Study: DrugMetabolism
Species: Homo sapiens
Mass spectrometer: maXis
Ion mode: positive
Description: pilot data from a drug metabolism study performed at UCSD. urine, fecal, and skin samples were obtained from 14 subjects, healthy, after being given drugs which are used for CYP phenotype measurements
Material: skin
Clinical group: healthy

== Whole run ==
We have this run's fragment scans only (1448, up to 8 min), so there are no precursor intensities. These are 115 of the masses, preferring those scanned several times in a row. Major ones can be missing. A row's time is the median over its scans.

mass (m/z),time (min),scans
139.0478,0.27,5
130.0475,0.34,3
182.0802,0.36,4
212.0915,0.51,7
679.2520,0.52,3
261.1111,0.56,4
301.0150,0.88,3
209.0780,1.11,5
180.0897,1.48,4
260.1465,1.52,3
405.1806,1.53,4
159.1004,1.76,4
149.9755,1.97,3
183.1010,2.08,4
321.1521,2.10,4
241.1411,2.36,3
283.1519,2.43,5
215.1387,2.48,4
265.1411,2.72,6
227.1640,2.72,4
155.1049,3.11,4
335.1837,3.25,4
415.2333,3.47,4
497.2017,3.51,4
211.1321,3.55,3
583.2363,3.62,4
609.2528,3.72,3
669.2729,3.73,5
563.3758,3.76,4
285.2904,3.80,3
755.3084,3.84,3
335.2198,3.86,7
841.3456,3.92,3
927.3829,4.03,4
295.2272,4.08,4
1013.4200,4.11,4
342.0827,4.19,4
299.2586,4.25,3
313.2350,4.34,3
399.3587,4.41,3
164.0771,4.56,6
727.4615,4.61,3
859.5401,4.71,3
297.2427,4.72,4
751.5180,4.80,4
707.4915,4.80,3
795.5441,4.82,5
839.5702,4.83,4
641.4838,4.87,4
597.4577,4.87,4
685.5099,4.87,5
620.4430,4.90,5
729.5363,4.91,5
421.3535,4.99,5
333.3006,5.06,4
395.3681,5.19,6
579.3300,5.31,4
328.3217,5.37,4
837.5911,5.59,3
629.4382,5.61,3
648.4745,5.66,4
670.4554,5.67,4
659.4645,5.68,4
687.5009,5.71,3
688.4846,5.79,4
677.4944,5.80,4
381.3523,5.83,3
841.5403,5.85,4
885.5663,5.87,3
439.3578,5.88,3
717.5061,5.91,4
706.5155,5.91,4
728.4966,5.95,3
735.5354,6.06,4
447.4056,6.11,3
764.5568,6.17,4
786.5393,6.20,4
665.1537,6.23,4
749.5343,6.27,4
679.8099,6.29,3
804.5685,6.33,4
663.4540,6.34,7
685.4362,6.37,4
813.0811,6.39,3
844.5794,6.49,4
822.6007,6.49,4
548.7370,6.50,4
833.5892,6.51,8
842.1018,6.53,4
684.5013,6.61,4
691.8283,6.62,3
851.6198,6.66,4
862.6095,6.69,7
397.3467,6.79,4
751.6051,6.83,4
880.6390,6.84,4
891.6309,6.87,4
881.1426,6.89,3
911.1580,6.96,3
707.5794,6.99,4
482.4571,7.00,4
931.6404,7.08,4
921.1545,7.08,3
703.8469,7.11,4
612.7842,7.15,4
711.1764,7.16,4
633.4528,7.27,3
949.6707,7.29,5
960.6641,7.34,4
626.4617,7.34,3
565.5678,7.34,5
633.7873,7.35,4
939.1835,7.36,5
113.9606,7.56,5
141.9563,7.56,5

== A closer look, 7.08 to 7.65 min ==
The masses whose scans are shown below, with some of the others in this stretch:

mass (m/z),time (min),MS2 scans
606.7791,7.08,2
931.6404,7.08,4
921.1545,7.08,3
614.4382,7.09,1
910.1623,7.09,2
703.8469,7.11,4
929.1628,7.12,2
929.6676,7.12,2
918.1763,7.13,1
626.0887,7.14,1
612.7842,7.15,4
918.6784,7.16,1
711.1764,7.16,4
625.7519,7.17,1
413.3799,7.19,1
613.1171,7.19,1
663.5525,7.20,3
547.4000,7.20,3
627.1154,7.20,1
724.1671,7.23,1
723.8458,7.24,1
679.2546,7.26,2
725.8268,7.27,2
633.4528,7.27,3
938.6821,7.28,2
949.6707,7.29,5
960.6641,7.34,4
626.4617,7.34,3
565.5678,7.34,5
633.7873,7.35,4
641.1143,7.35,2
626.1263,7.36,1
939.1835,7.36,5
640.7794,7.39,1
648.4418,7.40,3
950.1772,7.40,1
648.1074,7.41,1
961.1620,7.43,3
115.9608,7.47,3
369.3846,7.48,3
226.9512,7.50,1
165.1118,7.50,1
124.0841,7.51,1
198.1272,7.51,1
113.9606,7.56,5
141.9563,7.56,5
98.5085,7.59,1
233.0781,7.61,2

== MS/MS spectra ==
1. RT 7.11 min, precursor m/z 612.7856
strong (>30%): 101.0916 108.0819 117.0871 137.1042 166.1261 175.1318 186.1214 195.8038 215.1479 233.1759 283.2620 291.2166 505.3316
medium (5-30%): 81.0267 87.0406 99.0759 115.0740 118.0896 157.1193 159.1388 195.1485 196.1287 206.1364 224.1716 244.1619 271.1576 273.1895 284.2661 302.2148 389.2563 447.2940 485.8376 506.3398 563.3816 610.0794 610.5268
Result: Small ions: 159.1388 C9H19O2+, 108.0819 C7H10N+. Formula: undetermined. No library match.

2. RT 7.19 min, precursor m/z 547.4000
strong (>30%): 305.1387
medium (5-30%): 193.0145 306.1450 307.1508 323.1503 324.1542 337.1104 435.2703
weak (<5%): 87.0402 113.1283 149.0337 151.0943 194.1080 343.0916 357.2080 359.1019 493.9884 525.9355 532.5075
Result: C33H55O6+; most likely C33H54O6 as [M+H]+. No structure assigned. Class: Benzene and substituted derivatives.
Assigned peaks: m/z 305.1387 C17H21O5+; m/z 323.1503 C17H23O6+; m/z 435.2703 C25H39O6+

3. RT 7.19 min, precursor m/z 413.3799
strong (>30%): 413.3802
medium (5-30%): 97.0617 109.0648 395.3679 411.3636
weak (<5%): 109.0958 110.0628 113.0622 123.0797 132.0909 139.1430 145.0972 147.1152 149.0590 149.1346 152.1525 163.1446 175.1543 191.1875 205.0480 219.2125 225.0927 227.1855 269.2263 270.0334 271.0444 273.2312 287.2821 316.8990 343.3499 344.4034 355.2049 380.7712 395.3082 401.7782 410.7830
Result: Ion formula probably C29H49O+. A better scan would help confirm this.

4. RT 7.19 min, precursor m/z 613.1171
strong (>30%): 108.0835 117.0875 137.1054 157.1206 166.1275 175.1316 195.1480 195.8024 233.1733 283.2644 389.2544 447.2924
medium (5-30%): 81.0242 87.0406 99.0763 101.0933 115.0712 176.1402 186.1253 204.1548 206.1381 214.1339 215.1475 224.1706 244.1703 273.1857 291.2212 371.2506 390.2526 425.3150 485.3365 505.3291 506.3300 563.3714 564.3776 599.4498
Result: Likely siloxane background ion. A better scan would help confirm this.

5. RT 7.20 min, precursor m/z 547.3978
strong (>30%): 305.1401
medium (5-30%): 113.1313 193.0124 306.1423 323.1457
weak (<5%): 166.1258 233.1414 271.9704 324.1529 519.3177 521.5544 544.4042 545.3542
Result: C33H55O6+; most likely C33H54O6 as [M+H]+. No structure assigned. Class: Benzene and substituted derivatives.
Assigned peaks: m/z 113.1313 C8H17+; m/z 193.0124 C9H5O5+; m/z 305.1401 C17H21O5+; m/z 323.1457 C17H23O6+

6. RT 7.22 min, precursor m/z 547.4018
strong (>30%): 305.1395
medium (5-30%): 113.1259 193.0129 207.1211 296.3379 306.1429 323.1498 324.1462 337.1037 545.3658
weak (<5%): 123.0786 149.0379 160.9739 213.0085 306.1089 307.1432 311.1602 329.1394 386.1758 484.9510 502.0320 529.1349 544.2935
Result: C33H55O6+; most likely C33H54O6 as [M+H]+. No structure assigned. Class: Benzene and substituted derivatives.
Assigned peaks: m/z 193.0129 C9H5O5+; m/z 207.1211 C9H19O5+; m/z 305.1395 C17H21O5+; m/z 323.1498 C17H23O6+
Possible structures for C33H54O6 [M+H]+ (probability): Tris(2-ethylhexyl)trimellitate, CCCCC(CC)COC(=O)c1ccc(C(=O)OCC(CC)CCCC)c(C(=O)OCC(CC)CCCC)c1 (0.22); trioctyl benzene-1,2,4-tricarboxylate, CCCCCCCCOC(=O)c1ccc(C(=O)OCCCCCCCC)c(C(=O)OCCCCCCCC)c1 (0.14); something else (0.64)

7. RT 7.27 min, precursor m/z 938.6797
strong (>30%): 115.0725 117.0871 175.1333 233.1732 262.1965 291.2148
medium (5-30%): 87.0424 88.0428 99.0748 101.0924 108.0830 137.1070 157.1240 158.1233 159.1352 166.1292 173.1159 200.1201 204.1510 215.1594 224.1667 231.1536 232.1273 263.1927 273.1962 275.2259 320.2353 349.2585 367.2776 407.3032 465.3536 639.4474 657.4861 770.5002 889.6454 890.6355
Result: Small ions: 137.1070 C8H13N2+, 87.0424 C4H7O2+. Formula: undetermined. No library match.

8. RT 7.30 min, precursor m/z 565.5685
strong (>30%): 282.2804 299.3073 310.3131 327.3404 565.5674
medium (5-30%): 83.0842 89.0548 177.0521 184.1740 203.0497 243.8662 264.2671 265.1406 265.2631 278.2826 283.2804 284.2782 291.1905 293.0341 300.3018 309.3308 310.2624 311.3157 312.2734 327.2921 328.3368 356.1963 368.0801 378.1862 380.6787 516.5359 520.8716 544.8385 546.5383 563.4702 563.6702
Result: Ion formula probably C36H73N2O2+.

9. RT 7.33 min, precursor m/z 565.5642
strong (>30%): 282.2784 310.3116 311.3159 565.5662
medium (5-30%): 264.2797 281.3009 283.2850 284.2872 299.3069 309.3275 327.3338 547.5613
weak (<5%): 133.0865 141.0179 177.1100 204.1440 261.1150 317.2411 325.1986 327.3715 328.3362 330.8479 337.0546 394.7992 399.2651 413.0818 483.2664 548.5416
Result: [M+H]+ of C36H72N2O2; a weak lead is N-[2-(hexadecanoylamino)ethyl]octadecanamide, CCCCCCCCCCCCCCCCCC(=O)NCCNC(=O)CCCCCCCCCCCCCCC or something close to it.
Assigned peaks: m/z 282.2784 C18H36NO+; m/z 299.3069 C18H39N2O+; m/z 309.3275 C20H41N2+; m/z 310.3116 C20H40NO+; m/z 327.3338 C20H43N2O+; m/z 327.3715 C21H47N2+; m/z 565.5662 C36H73N2O2+ precursor

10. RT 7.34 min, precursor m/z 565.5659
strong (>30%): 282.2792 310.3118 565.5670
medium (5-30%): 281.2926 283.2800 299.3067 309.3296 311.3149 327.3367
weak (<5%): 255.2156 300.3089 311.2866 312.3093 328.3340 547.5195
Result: [M+H]+ of C36H72N2O2; probably N-[2-(hexadecanoylamino)ethyl]octadecanamide, CCCCCCCCCCCCCCCCCC(=O)NCCNC(=O)CCCCCCCCCCCCCCC or a near isomer.
Assigned peaks: m/z 281.2926 C18H37N2+; m/z 282.2792 C18H36NO+; m/z 299.3067 C18H39N2O+; m/z 310.3118 C20H40NO+; m/z 327.3367 C20H43N2O+; m/z 565.5670 C36H73N2O2+ precursor

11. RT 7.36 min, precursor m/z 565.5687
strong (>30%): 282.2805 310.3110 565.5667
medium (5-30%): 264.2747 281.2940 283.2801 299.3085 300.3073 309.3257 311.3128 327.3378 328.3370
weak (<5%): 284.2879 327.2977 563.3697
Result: [M+H]+ of C36H72N2O2; probably N-[2-(hexadecanoylamino)ethyl]octadecanamide, CCCCCCCCCCCCCCCCCC(=O)NCCNC(=O)CCCCCCCCCCCCCCC or a near isomer. Class: Fatty Acyls. A better scan would help confirm this.
Assigned peaks: m/z 281.2940 C18H37N2+; m/z 282.2805 C18H36NO+; m/z 309.3257 C20H41N2+; m/z 310.3110 C20H40NO+; m/z 327.2977 C19H39N2O2+; m/z 327.3378 C20H43N2O+; m/z 565.5667 C36H73N2O2+ precursor

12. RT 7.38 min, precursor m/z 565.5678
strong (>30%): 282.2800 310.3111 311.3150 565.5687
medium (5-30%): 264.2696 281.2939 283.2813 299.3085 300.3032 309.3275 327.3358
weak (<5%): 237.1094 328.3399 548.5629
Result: [M+H]+ of C36H72N2O2; probably N-[2-(hexadecanoylamino)ethyl]octadecanamide, CCCCCCCCCCCCCCCCCC(=O)NCCNC(=O)CCCCCCCCCCCCCCC or a near isomer.
Assigned peaks: m/z 264.2696 C18H34N+; m/z 281.2939 C18H37N2+; m/z 282.2800 C18H36NO+; m/z 309.3275 C20H41N2+; m/z 310.3111 C20H40NO+; m/z 327.3358 C20H43N2O+; m/z 565.5687 C36H73N2O2+ precursor

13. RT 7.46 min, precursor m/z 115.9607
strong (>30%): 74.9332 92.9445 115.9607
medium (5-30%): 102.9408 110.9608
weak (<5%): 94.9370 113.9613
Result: Likely inorganic or metal-containing ion.

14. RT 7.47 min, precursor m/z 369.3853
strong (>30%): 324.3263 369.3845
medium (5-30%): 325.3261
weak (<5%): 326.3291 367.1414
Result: C23H49N2O+; most likely C23H48N2O as [M+H]+. No structure assigned. A better scan would help confirm this.
Assigned peaks: m/z 324.3263 C21H42NO+; m/z 369.3845 C23H49N2O+ precursor
Possible structures for C23H48N2O [M+H]+ (probability): Stearamidopropyl dimethylamine, CCCCCCCCCCCCCCCCCC(=O)NCCCN(C)C (0.37); N-[3-(dimethylamino)propyl]-16-methylheptadecanamide, CC(C)CCCCCCCCCCCCCCC(=O)NCCCN(C)C (0.16); N-[1-(dimethylamino)propan-2-yl]octadecanamide, CCCCCCCCCCCCCCCCCC(=O)NC(C)CN(C)C (0.04); something else (0.43)

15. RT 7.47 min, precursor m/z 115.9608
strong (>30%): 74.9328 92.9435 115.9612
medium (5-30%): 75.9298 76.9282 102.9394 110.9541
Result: Likely inorganic or metal-containing ion.

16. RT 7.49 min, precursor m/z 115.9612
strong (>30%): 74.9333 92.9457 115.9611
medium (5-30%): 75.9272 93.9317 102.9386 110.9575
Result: Likely inorganic or metal-containing ion.

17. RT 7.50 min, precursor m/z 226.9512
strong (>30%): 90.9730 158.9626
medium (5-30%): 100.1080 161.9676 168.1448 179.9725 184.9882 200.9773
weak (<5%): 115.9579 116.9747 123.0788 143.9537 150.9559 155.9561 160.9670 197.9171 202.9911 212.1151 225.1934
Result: Likely salt cluster ion.

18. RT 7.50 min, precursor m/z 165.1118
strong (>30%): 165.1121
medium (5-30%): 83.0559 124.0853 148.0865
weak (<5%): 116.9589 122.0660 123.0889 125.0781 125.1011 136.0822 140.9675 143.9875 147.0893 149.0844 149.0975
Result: Ion formula probably C8H13N4+. A better scan would help confirm this.

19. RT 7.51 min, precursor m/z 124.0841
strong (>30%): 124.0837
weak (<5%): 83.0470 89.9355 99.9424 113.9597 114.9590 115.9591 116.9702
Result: Likely inorganic or metal-containing ion. A better scan would help confirm this.

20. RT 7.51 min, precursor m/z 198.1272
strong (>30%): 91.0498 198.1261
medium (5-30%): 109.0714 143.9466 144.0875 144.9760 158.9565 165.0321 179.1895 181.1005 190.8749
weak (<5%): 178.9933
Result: Ion formula probably C14H16N+.

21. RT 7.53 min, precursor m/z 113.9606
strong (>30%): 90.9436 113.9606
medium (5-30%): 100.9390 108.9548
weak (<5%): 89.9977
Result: Likely inorganic or metal-containing ion.

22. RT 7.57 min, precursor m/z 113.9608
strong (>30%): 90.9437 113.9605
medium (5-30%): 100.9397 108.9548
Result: Likely inorganic or metal-containing ion. A better scan would help confirm this.

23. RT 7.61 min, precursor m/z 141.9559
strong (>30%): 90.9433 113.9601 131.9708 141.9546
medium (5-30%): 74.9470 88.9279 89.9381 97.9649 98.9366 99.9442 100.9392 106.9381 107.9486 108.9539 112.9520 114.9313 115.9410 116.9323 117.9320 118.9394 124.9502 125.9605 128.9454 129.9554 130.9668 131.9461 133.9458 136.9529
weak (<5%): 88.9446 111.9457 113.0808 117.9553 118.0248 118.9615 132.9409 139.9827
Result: Likely inorganic or metal-containing ion.

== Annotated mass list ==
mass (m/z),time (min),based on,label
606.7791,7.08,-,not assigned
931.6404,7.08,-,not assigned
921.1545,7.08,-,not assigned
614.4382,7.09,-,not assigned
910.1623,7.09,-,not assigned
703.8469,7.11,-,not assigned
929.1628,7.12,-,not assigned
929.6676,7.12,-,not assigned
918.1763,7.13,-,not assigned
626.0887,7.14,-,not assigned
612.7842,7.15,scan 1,not assigned
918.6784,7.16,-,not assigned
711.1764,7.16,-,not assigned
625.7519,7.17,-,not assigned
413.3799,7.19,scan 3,tentatively C29H49O+
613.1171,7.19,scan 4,probably a siloxane background ion
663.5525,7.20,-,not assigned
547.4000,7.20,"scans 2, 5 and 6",probably C33H54O6 [M+H]+
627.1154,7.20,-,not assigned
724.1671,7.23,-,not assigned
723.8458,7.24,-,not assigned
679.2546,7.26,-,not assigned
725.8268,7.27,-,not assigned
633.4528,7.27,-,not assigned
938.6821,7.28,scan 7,not assigned
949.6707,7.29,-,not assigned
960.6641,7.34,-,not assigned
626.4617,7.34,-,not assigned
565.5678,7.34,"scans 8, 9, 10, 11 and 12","likely N-[2-(hexadecanoylamino)ethyl]octadecanamide or an isomer, C36H72N2O2 [M+H]+, usually a lab contaminant"
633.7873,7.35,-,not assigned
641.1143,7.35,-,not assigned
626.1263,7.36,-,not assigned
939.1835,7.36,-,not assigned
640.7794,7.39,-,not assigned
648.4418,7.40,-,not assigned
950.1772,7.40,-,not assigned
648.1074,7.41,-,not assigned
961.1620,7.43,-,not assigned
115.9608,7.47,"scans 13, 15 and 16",probably an inorganic or metal-containing ion
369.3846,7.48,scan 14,probably C23H48N2O [M+H]+
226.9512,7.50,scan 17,probably a salt cluster ion
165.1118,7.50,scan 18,tentatively C8H13N4+
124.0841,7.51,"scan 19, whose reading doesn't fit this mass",not assigned
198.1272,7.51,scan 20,tentatively C14H16N+
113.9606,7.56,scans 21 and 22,probably an inorganic or metal-containing ion
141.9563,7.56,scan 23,probably an inorganic or metal-containing ion
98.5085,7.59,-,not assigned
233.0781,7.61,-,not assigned